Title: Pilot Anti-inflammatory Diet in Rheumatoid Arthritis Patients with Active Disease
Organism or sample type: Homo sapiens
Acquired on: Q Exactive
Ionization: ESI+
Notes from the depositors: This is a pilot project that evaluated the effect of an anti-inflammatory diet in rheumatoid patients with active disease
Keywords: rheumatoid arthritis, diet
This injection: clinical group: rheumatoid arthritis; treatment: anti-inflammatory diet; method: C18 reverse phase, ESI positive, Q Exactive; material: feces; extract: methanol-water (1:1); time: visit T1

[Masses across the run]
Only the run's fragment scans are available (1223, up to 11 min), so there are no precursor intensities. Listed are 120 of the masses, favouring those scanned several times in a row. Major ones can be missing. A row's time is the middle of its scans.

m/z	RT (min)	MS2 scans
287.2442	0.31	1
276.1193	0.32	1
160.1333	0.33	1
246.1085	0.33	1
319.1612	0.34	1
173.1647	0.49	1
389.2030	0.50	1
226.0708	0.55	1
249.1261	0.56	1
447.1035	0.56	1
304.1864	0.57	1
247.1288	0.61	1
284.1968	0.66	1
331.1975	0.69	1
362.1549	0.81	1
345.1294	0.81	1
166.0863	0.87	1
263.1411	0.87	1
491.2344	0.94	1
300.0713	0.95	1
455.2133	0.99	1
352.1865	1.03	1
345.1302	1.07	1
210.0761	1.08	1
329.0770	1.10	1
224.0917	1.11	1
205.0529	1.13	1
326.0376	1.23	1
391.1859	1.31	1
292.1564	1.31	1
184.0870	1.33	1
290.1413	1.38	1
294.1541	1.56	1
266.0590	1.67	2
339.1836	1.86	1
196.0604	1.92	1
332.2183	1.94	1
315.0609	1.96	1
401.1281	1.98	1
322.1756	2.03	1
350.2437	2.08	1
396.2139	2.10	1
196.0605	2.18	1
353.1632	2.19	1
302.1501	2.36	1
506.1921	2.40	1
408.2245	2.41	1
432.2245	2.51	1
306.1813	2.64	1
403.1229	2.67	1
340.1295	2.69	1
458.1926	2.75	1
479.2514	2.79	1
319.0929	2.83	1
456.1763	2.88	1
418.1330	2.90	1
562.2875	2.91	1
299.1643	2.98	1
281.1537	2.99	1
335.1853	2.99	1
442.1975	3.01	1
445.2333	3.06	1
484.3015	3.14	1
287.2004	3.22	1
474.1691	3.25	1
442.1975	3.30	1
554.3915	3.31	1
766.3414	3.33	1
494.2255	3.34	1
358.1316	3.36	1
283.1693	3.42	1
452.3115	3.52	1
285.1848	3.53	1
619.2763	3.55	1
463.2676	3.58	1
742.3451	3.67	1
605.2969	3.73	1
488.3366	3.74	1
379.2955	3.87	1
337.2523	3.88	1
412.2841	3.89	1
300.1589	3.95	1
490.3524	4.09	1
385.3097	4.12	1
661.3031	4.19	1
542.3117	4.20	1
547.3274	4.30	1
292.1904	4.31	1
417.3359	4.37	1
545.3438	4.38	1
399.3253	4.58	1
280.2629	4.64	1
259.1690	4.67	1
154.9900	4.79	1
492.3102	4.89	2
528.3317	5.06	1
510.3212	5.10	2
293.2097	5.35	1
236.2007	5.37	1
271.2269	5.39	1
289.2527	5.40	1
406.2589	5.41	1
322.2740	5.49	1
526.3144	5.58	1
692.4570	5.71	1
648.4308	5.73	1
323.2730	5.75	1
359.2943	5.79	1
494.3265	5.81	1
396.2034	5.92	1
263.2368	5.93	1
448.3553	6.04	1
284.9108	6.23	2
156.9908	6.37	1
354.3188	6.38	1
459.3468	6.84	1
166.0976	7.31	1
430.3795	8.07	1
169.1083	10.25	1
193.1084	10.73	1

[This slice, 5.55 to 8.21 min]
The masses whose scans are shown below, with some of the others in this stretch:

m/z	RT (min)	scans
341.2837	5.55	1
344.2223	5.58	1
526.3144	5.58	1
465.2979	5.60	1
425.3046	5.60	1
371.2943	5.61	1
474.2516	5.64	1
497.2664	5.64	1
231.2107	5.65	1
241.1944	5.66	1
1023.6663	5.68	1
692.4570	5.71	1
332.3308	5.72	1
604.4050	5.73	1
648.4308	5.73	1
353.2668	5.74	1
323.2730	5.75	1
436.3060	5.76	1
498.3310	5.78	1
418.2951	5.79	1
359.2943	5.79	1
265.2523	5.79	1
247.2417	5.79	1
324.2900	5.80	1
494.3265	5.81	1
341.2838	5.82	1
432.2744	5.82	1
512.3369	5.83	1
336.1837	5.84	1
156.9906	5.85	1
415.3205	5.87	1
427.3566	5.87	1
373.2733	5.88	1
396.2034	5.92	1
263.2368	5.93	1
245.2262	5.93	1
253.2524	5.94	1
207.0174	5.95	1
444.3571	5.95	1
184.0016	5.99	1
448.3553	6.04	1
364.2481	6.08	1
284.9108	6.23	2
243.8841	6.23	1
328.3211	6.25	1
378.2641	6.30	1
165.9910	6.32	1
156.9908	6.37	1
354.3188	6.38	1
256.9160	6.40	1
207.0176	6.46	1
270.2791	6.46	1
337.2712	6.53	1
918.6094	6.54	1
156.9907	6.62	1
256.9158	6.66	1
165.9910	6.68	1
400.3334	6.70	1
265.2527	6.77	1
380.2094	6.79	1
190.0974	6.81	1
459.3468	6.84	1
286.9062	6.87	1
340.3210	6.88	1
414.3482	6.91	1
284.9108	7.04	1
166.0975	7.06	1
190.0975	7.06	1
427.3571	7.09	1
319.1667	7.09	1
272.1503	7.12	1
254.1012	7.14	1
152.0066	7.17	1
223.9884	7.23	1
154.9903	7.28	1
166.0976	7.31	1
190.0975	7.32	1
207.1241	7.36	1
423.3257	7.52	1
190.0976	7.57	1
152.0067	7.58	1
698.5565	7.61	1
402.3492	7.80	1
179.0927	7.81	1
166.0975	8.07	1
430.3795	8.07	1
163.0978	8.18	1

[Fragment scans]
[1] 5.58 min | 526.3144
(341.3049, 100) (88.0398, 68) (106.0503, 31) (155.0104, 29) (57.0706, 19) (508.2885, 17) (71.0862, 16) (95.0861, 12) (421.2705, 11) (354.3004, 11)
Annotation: Tentatively the lipid LPS 18:0 (C24H48NO9P, [M+H]+).
Peaks:
- 57.0706: C4H9+
- 71.0862: C5H11+
- 88.0398: C3H6NO2+
- 95.0861: C7H11+
- 106.0503: C3H8NO3+
- 155.0104: C3H8O5P+
- 341.3049: C21H41O3+
- 354.3004: C21H40NO3+
- 421.2705: C21H42O6P+

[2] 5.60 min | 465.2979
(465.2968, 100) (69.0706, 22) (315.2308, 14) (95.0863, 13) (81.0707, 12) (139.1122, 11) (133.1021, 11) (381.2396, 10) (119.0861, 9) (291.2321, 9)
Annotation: Best ion formula, uncertain: C28H42NaO4+. A better scan would help confirm this.
Peaks:
- 69.0706: C5H9+
- 81.0707: C6H9+
- 95.0863: C7H11+
- 119.0861: C9H11+
- 133.1021: C10H13+
- 139.1122: C9H15O+
- 291.2321: C19H31O2+
- 315.2308: C19H32NaO2+
- 381.2396: C23H34NaO3+ (loss of C5H8O)
- 465.2968: precursor

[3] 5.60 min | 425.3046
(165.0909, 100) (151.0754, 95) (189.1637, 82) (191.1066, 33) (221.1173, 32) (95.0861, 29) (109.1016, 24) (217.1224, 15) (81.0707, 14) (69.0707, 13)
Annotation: Best ion formula, uncertain: C28H41O3+.
Peaks:
- 69.0707: C5H9+
- 81.0707: C6H9+
- 95.0861: C7H11+
- 109.1016: C8H13+
- 151.0754: C9H11O2+
- 165.0909: C10H13O2+
- 189.1637: C14H21+
- 191.1066: C12H15O2+
- 217.1224: C14H17O2+
- 221.1173: C13H17O3+

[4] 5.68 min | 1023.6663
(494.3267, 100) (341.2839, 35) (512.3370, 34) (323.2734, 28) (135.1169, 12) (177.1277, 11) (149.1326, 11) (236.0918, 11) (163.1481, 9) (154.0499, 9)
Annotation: Ion formula C62H91N2O10+; adduct and structure open.
Peaks:
- 135.1169: C10H15+
- 149.1326: C11H17+
- 154.0499: C7H8NO3+
- 163.1481: C12H19+
- 177.1277: C12H17O+
- 236.0918: C12H14NO4+
- 323.2734: C24H35+
- 341.2839: C24H37O+
- 494.3267: C31H44NO4+
- 512.3370: C31H46NO5+

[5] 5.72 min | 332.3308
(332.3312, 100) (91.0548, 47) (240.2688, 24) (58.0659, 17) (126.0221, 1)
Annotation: Benzyl-dimethyl-tetradecylammonium, CCCCCCCCCCCCCC[N+](C)(C)Cc1ccccc1 or a close isomer (C23H42N, [M]+).
Peaks:
- 58.0659: C3H8N+
- 91.0548: C7H7+
- 240.2688: C16H34N+ (loss of C7H8)
- 332.3312: precursor

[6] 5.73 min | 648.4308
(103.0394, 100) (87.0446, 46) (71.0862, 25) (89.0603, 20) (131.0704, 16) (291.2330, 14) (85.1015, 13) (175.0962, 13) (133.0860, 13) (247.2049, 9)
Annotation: C33H62NO11+; most likely C33H58O11 as [M+NH4]+. No structure assigned.
Chance of each structure for C33H58O11 [M+NH4]+:
- CCCCCCCCCc1ccc(OCCOCCOCCOCCOCCOCCOCCOCCOCC(=O)O)cc1 (in silico) 0.11
- CCC(C)CCC(CC)c1ccc(OCCOCCOCCOCCOCCOCCOCCOCCOCC(=O)O)cc1 0.05
- not listed 0.84
Peaks:
- 71.0862: C5H11+
- 85.1015: C6H13+
- 87.0446: C4H7O2+
- 89.0603: C4H9O2+
- 103.0394: C4H7O3+
- 131.0704: C6H11O3+
- 133.0860: C6H13O3+
- 175.0962: C8H15O4+
- 291.2330: C19H31O2+

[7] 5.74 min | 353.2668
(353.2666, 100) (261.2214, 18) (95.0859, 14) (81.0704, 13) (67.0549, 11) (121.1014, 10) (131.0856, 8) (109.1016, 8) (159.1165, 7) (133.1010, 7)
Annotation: Level 3: C21H36O4 | [M+H]+ | MG 18:3 or isomer.
Peaks:
- 67.0549: C5H7+
- 81.0704: C6H9+
- 95.0859: C7H11+
- 109.1016: C8H13+
- 121.1014: C9H13+
- 131.0856: C10H11+
- 133.1010: C10H13+
- 159.1165: C12H15+
- 261.2214: C18H29O+ (loss of C3H8O3)
- 353.2666: precursor

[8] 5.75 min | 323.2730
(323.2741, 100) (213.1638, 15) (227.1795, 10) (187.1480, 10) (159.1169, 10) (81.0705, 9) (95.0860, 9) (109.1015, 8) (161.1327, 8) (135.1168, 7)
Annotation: Ion formula C24H35+; adduct and structure open.
Peaks:
- 81.0705: C6H9+
- 95.0860: C7H11+
- 109.1015: C8H13+
- 135.1168: C10H15+
- 159.1169: C12H15+
- 161.1327: C12H17+
- 187.1480: C14H19+
- 213.1638: C16H21+
- 227.1795: C17H23+ (loss of C7H12)
- 323.2741: precursor

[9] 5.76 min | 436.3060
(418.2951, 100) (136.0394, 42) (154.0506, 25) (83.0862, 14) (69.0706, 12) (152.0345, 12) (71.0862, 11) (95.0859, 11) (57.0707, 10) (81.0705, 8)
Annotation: C25H42NO5+; most likely C25H41NO5 as [M+H]+. No structure assigned.
Chance of each structure for C25H41NO5 [M+H]+:
- CCCCCCC(O)CCCCCCCCCCC(=O)Nc1ccc(O)c(C(=O)O)c1 (in silico) 0.07
- CCCCCCCCCCCCC(O)CCCCC(=O)Nc1ccc(O)c(C(=O)O)c1 (in silico) 0.03
- not listed 0.90
Peaks:
- 57.0707: C4H9+
- 69.0706: C5H9+
- 71.0862: C5H11+
- 81.0705: C6H9+
- 83.0862: C6H11+
- 95.0859: C7H11+
- 136.0394: C7H6NO2+
- 152.0345: C7H6NO3+
- 154.0506: C7H8NO3+
- 418.2951: C25H40NO4+ (loss of H2O)

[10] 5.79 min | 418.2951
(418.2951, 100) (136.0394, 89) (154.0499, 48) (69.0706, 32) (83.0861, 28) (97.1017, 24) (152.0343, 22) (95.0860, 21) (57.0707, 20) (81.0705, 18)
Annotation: Elutes with scan 9, and together they fit one molecule, C25H41NO5, as [M+H]+ there and [M+H-H2O]+ here. That would make the ion C25H40NO4+.
Peaks:
- 57.0707: C4H9+
- 69.0706: C5H9+
- 81.0705: C6H9+
- 83.0861: C6H11+
- 95.0860: C7H11+
- 97.1017: C7H13+
- 136.0394: C7H6NO2+
- 152.0343: C7H6NO3+
- 154.0499: C7H8NO3+
- 418.2951: precursor

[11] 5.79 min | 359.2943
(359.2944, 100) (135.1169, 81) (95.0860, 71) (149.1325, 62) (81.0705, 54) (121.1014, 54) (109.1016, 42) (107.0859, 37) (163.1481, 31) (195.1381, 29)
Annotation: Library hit: Lithocholic acid; C24H40O3; [M+H-H2O]+; CC(CCC(=O)O)C1CCC2C3CCC4CC(O)CCC4(C)C3CCC12C.
Peaks:
- 81.0705: C6H9+
- 95.0860: C7H11+
- 107.0859: C8H11+
- 109.1016: C8H13+
- 121.1014: C9H13+
- 135.1169: C10H15+
- 149.1325: C11H17+
- 163.1481: C12H19+
- 195.1381: C12H19O2+
- 359.2944: precursor

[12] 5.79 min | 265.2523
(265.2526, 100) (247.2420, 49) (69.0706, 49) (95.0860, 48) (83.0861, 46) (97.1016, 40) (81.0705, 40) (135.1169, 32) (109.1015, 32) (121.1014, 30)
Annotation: Lipid FA 18:1 (C18H34O2, [M+H-H2O]+), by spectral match.
Peaks:
- 69.0706: C5H9+
- 81.0705: C6H9+
- 83.0861: C6H11+
- 95.0860: C7H11+
- 97.1016: C7H13+
- 109.1015: C8H13+
- 121.1014: C9H13+
- 135.1169: C10H15+
- 247.2420: C18H31+ (loss of H2O)
- 265.2526: precursor

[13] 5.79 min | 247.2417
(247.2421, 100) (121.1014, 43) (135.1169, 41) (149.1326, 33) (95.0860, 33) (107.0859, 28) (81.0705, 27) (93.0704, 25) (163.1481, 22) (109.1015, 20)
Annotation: Elutes with scan 12, and together they fit one molecule, C18H34O2, as [M+H-H2O]+ there and [M+H-2H2O]+ here. So this ion is probably C18H31+.
Peaks:
- 81.0705: C6H9+
- 93.0704: C7H9+
- 95.0860: C7H11+
- 107.0859: C8H11+
- 109.1015: C8H13+
- 121.1014: C9H13+
- 135.1169: C10H15+
- 149.1326: C11H17+ (loss of C7H14)
- 163.1481: C12H19+ (loss of C6H12)
- 247.2421: precursor

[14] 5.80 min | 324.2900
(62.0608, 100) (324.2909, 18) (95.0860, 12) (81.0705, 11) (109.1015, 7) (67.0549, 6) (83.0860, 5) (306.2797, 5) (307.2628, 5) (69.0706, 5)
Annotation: Lipid NAE 18:2 (C20H37NO2, [M+H]+); chains and positions are not fixed.
Peaks:
- 62.0608: C2H8NO+
- 67.0549: C5H7+
- 69.0706: C5H9+
- 81.0705: C6H9+
- 83.0860: C6H11+
- 95.0860: C7H11+
- 109.1015: C8H13+
- 306.2797: C20H36NO+ (loss of H2O)
- 307.2628: C20H35O2+ (loss of NH3)
- 324.2909: precursor

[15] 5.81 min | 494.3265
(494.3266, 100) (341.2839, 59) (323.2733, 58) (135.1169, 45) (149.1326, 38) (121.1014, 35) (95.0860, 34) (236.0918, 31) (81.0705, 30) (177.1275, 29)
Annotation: Level 3: related to the [M+H]+ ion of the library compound, CC(CCC(=O)O)C1CCC2C3CCC4CC(Nc5cc(C(=O)O)ccc5O)CCC4(C)C3CCC12C, with -H2O (-18.0106 Da). That gives C31H44NO4+. The formula is firmer than the structure.
Peaks:
- 81.0705: C6H9+
- 95.0860: C7H11+
- 121.1014: C9H13+
- 135.1169: C10H15+
- 149.1326: C11H17+
- 177.1275: C12H17O+
- 323.2733: C24H35+
- 341.2839: C24H37O+
- 494.3266: precursor

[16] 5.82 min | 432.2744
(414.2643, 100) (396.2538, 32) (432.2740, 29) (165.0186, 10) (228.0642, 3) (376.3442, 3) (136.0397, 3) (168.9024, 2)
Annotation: Best ion formula, uncertain: C25H38NO5+.
Peaks:
- 165.0186: C8H5O4+
- 396.2538: C25H34NO3+ (loss of 2 H2O)
- 414.2643: C25H36NO4+ (loss of H2O)
- 432.2740: precursor

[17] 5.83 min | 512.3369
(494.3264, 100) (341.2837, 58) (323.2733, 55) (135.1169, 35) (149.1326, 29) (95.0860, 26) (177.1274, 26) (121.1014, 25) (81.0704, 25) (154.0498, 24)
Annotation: Ion formula C31H46NO5+; adduct and structure open.
Peaks:
- 81.0704: C6H9+
- 95.0860: C7H11+
- 121.1014: C9H13+
- 135.1169: C10H15+
- 149.1326: C11H17+
- 154.0498: C7H8NO3+
- 177.1274: C12H17O+
- 323.2733: C24H35+
- 341.2837: C24H37O+
- 494.3264: C31H44NO4+ (loss of H2O)

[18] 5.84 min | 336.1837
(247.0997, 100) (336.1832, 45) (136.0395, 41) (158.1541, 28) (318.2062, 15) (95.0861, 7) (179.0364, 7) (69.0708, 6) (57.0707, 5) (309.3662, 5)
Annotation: [M+H]+ of C18H26ClN3O, probably Hydroxychloroquine, CCN(CCO)CCCC(C)Nc1ccnc2cc(Cl)ccc12.
Chance of each structure for C18H26ClN3O [M+H]+:
- Hydroxychloroquine, CCN(CCO)CCCC(C)Nc1ccnc2cc(Cl)ccc12 0.74
- CC[N+]([O-])(CC)CCCC(C)Nc1ccnc2cc(Cl)ccc12 0.07
- not listed 0.19
Peaks:
- 57.0707: C4H9+
- 69.0708: C5H9+
- 95.0861: C7H11+
- 158.1541: C9H20NO+ (*C(C)CCCN(CC)CCO)
- 179.0364: C9H8ClN2+ (*Nc1ccnc2cc(Cl)ccc12)
- 247.0997: C14H16ClN2+ (*CCCC(C)Nc1ccnc2cc(Cl)ccc12)
- 336.1832: precursor

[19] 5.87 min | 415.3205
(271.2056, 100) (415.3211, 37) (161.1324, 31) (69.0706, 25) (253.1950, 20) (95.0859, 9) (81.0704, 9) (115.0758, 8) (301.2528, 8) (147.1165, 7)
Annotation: C27H43O3+; most likely C27H42O3 as [M+H]+. No structure assigned.
Chance of each structure for C27H42O3 [M+H]+:
- Smilagenone, CC1CCC2(OC1)OC1CC3C4CCC5CC(=O)CCC5(C)C4CCC3(C)C1C2C 0.12
- CC1CCC2(OC1)OC1CC3C4CC=C5CC(O)CCC5(C)C4CCC3C1(C)C2C 0.03
- CC1CCC2(OC1)OC1C(=O)C3C4CCC5CCCCC5(C)C4CCC3(C)C1C2C 0.03
- not listed 0.82
Peaks:
- 69.0706: C5H9+
- 81.0704: C6H9+
- 95.0859: C7H11+
- 115.0758: C6H11O2+
- 147.1165: C11H15+
- 161.1324: C12H17+
- 253.1950: C19H25+
- 271.2056: C19H27O+
- 301.2528: C21H33O+
- 415.3211: precursor

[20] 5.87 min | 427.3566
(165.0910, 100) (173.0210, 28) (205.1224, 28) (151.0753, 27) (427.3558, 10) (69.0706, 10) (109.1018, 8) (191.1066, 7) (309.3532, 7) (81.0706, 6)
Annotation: Ion formula C29H47O2+; adduct and structure open.
Chance of each structure for C29H46O2 [M+H]+:
- CC(C)=CCCC(C)=CCCC(C)CCCC1(C)CCc2c(C)c(O)c(C)c(C)c2O1 0.46
- CC(C)=CCCC(C)=CCCC(C)=CCCC(C)CCc1c(C)c(O)c(C)c(C)c1O 0.06
- not listed 0.48
Peaks:
- 69.0706: C5H9+
- 81.0706: C6H9+
- 109.1018: C8H13+
- 151.0753: C9H11O2+
- 165.0910: C10H13O2+
- 191.1066: C12H15O2+
- 205.1224: C13H17O2+
- 427.3558: precursor

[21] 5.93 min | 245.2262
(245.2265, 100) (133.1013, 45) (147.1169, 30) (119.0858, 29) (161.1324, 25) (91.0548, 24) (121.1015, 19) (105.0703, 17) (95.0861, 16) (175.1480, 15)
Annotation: Ion formula C18H29+; adduct and structure open.
Peaks:
- 91.0548: C7H7+
- 95.0861: C7H11+
- 105.0703: C8H9+
- 119.0858: C9H11+
- 121.1015: C9H13+
- 133.1013: C10H13+
- 147.1169: C11H15+ (loss of C7H14)
- 161.1324: C12H17+ (loss of C6H12)
- 175.1480: C13H19+ (loss of C5H10)
- 245.2265: precursor

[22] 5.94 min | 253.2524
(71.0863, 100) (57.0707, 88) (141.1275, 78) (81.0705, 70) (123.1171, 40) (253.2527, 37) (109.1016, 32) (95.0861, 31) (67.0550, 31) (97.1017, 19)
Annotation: Ion formula C17H33O+; adduct and structure open. Likely class: Fatty Acyls.
Peaks:
- 57.0707: C4H9+
- 67.0550: C5H7+
- 71.0863: C5H11+
- 81.0705: C6H9+
- 95.0861: C7H11+
- 97.1017: C7H13+
- 109.1016: C8H13+
- 123.1171: C9H15+
- 141.1275: C9H17O+
- 253.2527: precursor

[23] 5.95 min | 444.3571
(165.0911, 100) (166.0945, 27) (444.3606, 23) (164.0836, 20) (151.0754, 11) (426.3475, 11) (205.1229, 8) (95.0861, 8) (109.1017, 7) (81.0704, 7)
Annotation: Best ion formula, uncertain: C29H47O3+. What was isolated is the M+1 isotope of that ion.

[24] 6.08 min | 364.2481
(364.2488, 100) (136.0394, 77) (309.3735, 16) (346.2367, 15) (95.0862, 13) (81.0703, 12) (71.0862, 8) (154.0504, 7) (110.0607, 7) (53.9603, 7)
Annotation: [M+H]+ of C21H33NO4; a weak lead is 2-hydroxy-5-(tetradecanoylamino)benzoic acid, CCCCCCCCCCCCCC(=O)Nc1ccc(O)c(C(=O)O)c1 or something close to it.
Peaks:
- 71.0862: C5H11+
- 81.0703: C6H9+
- 95.0862: C7H11+
- 110.0607: C6H8NO+
- 136.0394: C7H6NO2+
- 154.0504: C7H8NO3+
- 364.2488: precursor

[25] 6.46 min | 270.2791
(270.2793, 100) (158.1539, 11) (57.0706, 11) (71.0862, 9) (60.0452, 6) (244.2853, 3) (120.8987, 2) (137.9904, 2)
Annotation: C17H36NO+; most likely C17H35NO as [M+H]+. No structure assigned.
Chance of each structure for C17H35NO [M+H]+:
- N,N-bis(2-ethylhexyl)formamide, CCCCC(CC)CN(C=O)CC(CC)CCCC 0.28
- N,N-dioctylformamide, CCCCCCCCN(C=O)CCCCCCCC 0.06
- N-octylnonanamide, CCCCCCCCNC(=O)CCCCCCCC 0.04
- not listed 0.62
Peaks:
- 57.0706: C4H9+
- 60.0452: C2H6NO+
- 71.0862: C5H11+
- 158.1539: C9H20NO+
- 270.2793: precursor

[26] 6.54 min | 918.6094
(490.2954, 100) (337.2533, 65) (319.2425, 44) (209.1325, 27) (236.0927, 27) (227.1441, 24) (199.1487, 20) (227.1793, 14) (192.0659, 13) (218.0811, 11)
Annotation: No formula scored well. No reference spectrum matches.

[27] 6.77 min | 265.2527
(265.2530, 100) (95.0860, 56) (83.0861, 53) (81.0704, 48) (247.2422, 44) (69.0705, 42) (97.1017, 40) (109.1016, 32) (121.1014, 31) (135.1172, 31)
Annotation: C18H33O+; most likely C18H34O2 as [M+H-H2O]+. No structure assigned.
Peaks:
- 69.0705: C5H9+
- 81.0704: C6H9+
- 83.0861: C6H11+
- 95.0860: C7H11+
- 97.1017: C7H13+
- 109.1016: C8H13+
- 121.1014: C9H13+
- 135.1172: C10H15+
- 247.2422: C18H31+ (loss of H2O)
- 265.2530: precursor

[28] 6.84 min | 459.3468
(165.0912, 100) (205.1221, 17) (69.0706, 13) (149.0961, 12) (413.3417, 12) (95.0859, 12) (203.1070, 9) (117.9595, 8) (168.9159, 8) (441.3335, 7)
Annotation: Ion formula C29H47O4+; adduct and structure open.
Peaks:
- 69.0706: C5H9+
- 95.0859: C7H11+
- 149.0961: C10H13O+
- 165.0912: C10H13O2+
- 203.1070: C13H15O2+
- 205.1221: C13H17O2+
- 413.3417: C28H45O2+ (loss of CH2O2)

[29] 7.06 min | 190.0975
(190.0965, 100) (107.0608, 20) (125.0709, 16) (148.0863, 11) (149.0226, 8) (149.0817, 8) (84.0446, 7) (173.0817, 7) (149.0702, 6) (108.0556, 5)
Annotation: Ion formula C10H12N3O+; adduct and structure open.
Peaks:
- 84.0446: C4H6NO+
- 107.0608: C6H7N2+ (loss of C4H5NO)
- 108.0556: C5H6N3+ (loss of C5H6O)
- 125.0709: C6H9N2O+ (loss of C4H3N)
- 148.0863: C8H10N3+ (loss of C2H2O)
- 149.0702: C8H9N2O+ (loss of C2H3N)
- 190.0965: precursor

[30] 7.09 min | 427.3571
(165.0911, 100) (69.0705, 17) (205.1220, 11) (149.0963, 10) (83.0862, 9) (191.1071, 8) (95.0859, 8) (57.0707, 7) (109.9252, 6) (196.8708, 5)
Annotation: Ion formula C29H47O2+; adduct and structure open.
Peaks:
- 57.0707: C4H9+
- 69.0705: C5H9+
- 83.0862: C6H11+
- 95.0859: C7H11+
- 149.0963: C10H13O+
- 165.0911: C10H13O2+
- 191.1071: C12H15O2+
- 205.1220: C13H17O2+

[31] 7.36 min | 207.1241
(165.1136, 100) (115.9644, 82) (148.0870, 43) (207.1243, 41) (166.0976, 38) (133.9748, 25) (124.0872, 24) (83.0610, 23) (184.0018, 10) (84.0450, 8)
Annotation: Ion formula C10H15N4O+; adduct and structure open.
Peaks:
- 83.0610: C4H7N2+
- 84.0450: C4H6NO+
- 124.0872: C6H10N3+ (loss of C4H5NO)
- 148.0870: C8H10N3+ (loss of C2H5NO)
- 165.1136: C8H13N4+ (loss of C2H2O)
- 166.0976: C8H12N3O+ (loss of C2H3N)
- 207.1243: precursor

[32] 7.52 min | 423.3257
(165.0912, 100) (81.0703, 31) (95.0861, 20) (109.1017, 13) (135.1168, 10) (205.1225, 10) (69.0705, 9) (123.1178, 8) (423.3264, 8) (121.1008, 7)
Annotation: Ion formula C29H43O2+; adduct and structure open. Likely class: Prenol lipids.
Chance of each structure:
- CC(C)=CCCC(C)=CC=CC(C)=CCCC1(C)CCc2c(C)c(O)c(C)c(C)c2O1 as [M+H]+ 0.22
- Vatiquinone, CC(C)=CCCC(C)=CCCC(C)=CCCC(C)(O)CCC1=C(C)C(=O)C(C)=C(C)C1=O as [M+H-H2O]+ 0.21
- not listed 0.57
Peaks:
- 69.0705: C5H9+
- 81.0703: C6H9+
- 95.0861: C7H11+
- 109.1017: C8H13+
- 121.1008: C9H13+
- 123.1178: C9H15+
- 135.1168: C10H15+
- 165.0912: C10H13O2+
- 205.1225: C13H17O2+
- 423.3264: precursor

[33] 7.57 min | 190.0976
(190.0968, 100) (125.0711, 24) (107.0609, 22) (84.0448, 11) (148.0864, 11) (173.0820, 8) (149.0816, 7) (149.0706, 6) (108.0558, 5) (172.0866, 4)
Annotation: Ion formula C10H12N3O+; adduct and structure open.
Peaks:
- 84.0448: C4H6NO+
- 107.0609: C6H7N2+ (loss of C4H5NO)
- 108.0558: C5H6N3+ (loss of C5H6O)
- 125.0711: C6H9N2O+ (loss of C4H3N)
- 148.0864: C8H10N3+ (loss of C2H2O)
- 149.0706: C8H9N2O+ (loss of C2H3N)
- 172.0866: C10H10N3+ (loss of H2O)
- 190.0968: precursor

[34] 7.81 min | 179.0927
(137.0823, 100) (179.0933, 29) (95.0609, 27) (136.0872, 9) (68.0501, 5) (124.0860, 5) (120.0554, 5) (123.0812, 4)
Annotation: C8H11N4O+; most likely C8H10N4O as [M+H]+. No structure assigned.
Peaks:
- 68.0501: C4H6N+
- 95.0609: C5H7N2+ (loss of C3H4N2O)
- 120.0554: C6H6N3+ (loss of C2H5NO)
- 136.0872: C7H10N3+ (loss of HNCO)
- 137.0823: C6H9N4+ (loss of C2H2O)
- 179.0933: precursor

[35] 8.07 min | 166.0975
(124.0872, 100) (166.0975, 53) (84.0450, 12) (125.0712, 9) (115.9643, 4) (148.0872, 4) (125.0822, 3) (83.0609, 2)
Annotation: Ion formula C8H12N3O+; adduct and structure open.
Peaks:
- 84.0450: C4H6NO+ (loss of C4H6N2)
- 124.0872: C6H10N3+ (loss of C2H2O)
- 125.0712: C6H9N2O+ (loss of C2H3N)
- 166.0975: precursor

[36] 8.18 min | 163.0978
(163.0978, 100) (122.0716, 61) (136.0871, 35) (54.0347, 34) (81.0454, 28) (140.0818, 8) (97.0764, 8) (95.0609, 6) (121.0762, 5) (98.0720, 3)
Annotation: Ion formula C8H11N4+; adduct and structure open.
Peaks:
- 54.0347: C3H4N+
- 81.0454: C4H5N2+ (loss of C4H6N2)
- 95.0609: C5H7N2+ (loss of C3H4N2)
- 97.0764: C5H9N2+ (loss of C3H2N2)
- 98.0720: C4H8N3+ (loss of C4H3N)
- 121.0762: C7H9N2+ (loss of CH2N2)
- 122.0716: C6H8N3+ (loss of C2H3N)
- 136.0871: C7H10N3+ (loss of HCN)
- 163.0978: precursor

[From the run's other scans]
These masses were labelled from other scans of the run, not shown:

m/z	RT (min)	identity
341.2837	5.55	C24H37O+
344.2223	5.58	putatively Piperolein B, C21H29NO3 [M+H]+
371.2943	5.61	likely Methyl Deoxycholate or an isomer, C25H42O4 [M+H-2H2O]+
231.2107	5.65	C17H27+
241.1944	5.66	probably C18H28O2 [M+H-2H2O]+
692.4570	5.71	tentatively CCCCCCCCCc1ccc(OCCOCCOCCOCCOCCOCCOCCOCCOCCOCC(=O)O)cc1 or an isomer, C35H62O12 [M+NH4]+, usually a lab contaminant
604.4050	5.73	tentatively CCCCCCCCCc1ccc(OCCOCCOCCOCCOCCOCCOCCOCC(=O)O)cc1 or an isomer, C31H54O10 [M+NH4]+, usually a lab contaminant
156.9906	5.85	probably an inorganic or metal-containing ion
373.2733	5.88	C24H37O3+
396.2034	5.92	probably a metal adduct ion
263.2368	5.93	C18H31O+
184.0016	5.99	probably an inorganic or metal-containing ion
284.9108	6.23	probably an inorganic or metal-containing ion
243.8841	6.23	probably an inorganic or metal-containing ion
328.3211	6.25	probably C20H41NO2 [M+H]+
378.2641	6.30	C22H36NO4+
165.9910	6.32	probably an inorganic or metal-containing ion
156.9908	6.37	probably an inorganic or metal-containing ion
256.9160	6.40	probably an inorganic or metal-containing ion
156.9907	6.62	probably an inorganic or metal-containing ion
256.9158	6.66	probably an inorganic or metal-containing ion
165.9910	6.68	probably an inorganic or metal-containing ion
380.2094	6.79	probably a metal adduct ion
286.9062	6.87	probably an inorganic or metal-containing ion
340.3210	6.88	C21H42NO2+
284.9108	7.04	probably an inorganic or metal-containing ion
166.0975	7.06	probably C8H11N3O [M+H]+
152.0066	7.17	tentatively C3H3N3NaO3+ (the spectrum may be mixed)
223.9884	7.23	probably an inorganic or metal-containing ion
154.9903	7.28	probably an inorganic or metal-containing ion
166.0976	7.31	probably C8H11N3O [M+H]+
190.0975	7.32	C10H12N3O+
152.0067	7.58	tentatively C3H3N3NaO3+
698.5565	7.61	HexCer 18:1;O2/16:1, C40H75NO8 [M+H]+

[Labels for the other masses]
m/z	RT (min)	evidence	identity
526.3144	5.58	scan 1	tentatively LPS 18:0, C24H48NO9P [M+H]+
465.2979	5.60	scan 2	tentatively C28H42NaO4+
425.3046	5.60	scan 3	tentatively C28H41O3+
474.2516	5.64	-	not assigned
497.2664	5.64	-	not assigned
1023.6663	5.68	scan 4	C62H91N2O10+
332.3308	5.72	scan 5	Benzyl-dimethyl-tetradecylammonium or an isomer, C23H42N [M]+, usually a lab contaminant
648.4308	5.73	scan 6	probably C33H58O11 [M+NH4]+
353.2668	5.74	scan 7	tentatively MG 18:3 or an isomer, C21H36O4 [M+H]+
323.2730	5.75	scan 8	C24H35+
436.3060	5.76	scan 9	probably C25H41NO5 [M+H]+
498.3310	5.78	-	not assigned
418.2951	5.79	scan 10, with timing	probably [M+H-H2O]+ of the molecule that gives 436.3060 (C25H41NO5)
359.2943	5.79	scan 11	putatively Lithocholic acid, C24H40O3 [M+H-H2O]+
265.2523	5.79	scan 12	putatively FA 18:1, C18H34O2 [M+H-H2O]+
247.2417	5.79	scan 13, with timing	probably [M+H-2H2O]+ of the molecule that gives 265.2523 (putatively FA 18:1)
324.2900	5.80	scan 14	NAE 18:2, C20H37NO2 [M+H]+
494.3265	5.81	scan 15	C31H44NO4+
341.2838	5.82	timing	probably [M+H-2H2O]+ of the molecule that gives 359.2943 (putatively Lithocholic acid)
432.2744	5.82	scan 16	tentatively C25H38NO5+
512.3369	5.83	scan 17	C31H46NO5+
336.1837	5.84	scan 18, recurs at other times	likely Hydroxychloroquine, C18H26ClN3O [M+H]+ (perhaps background, or a peak's tail)
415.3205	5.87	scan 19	probably C27H42O3 [M+H]+
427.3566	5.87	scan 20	C29H47O2+
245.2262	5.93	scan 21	C18H29+
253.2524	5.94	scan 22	C17H33O+
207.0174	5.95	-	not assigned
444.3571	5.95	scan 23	perhaps an isotope peak of C29H47O3+
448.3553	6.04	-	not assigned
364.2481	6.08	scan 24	tentatively 2-hydroxy-5-(tetradecanoylamino)benzoic acid or an isomer, C21H33NO4 [M+H]+
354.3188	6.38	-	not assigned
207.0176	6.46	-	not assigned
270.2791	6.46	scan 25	probably C17H35NO [M+H]+
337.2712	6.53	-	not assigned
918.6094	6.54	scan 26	not assigned
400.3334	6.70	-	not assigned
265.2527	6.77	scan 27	probably C18H34O2 [M+H-H2O]+
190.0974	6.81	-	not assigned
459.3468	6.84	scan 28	C29H47O4+
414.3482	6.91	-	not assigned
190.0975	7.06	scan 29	C10H12N3O+
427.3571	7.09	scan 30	C29H47O2+
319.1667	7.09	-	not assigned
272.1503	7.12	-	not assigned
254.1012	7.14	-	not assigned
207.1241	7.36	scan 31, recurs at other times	C10H15N4O+ (perhaps background, or a peak's tail)
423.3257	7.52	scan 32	C29H43O2+
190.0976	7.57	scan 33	C10H12N3O+
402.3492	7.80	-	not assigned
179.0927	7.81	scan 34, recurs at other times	probably C8H10N4O [M+H]+ (perhaps background, or a peak's tail)
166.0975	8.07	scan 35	C8H12N3O+
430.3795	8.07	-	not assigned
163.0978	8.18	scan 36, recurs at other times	C8H11N4+ (perhaps background, or a peak's tail)

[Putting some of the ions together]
- At 5.76 min, 2 masses probably come from one molecule, C25H41NO5: 436.3060 [M+H]+ and 418.2951 [M+H-H2O]+.
- At 5.79 min, 2 masses probably come from one molecule, putatively Lithocholic acid (C24H40O3): 359.2943 [M+H-H2O]+ and 341.2838 [M+H-2H2O]+.
- At 5.79 min, 2 masses probably come from one molecule, putatively FA 18:1 (C18H34O2): 265.2523 [M+H-H2O]+ and 247.2417 [M+H-2H2O]+.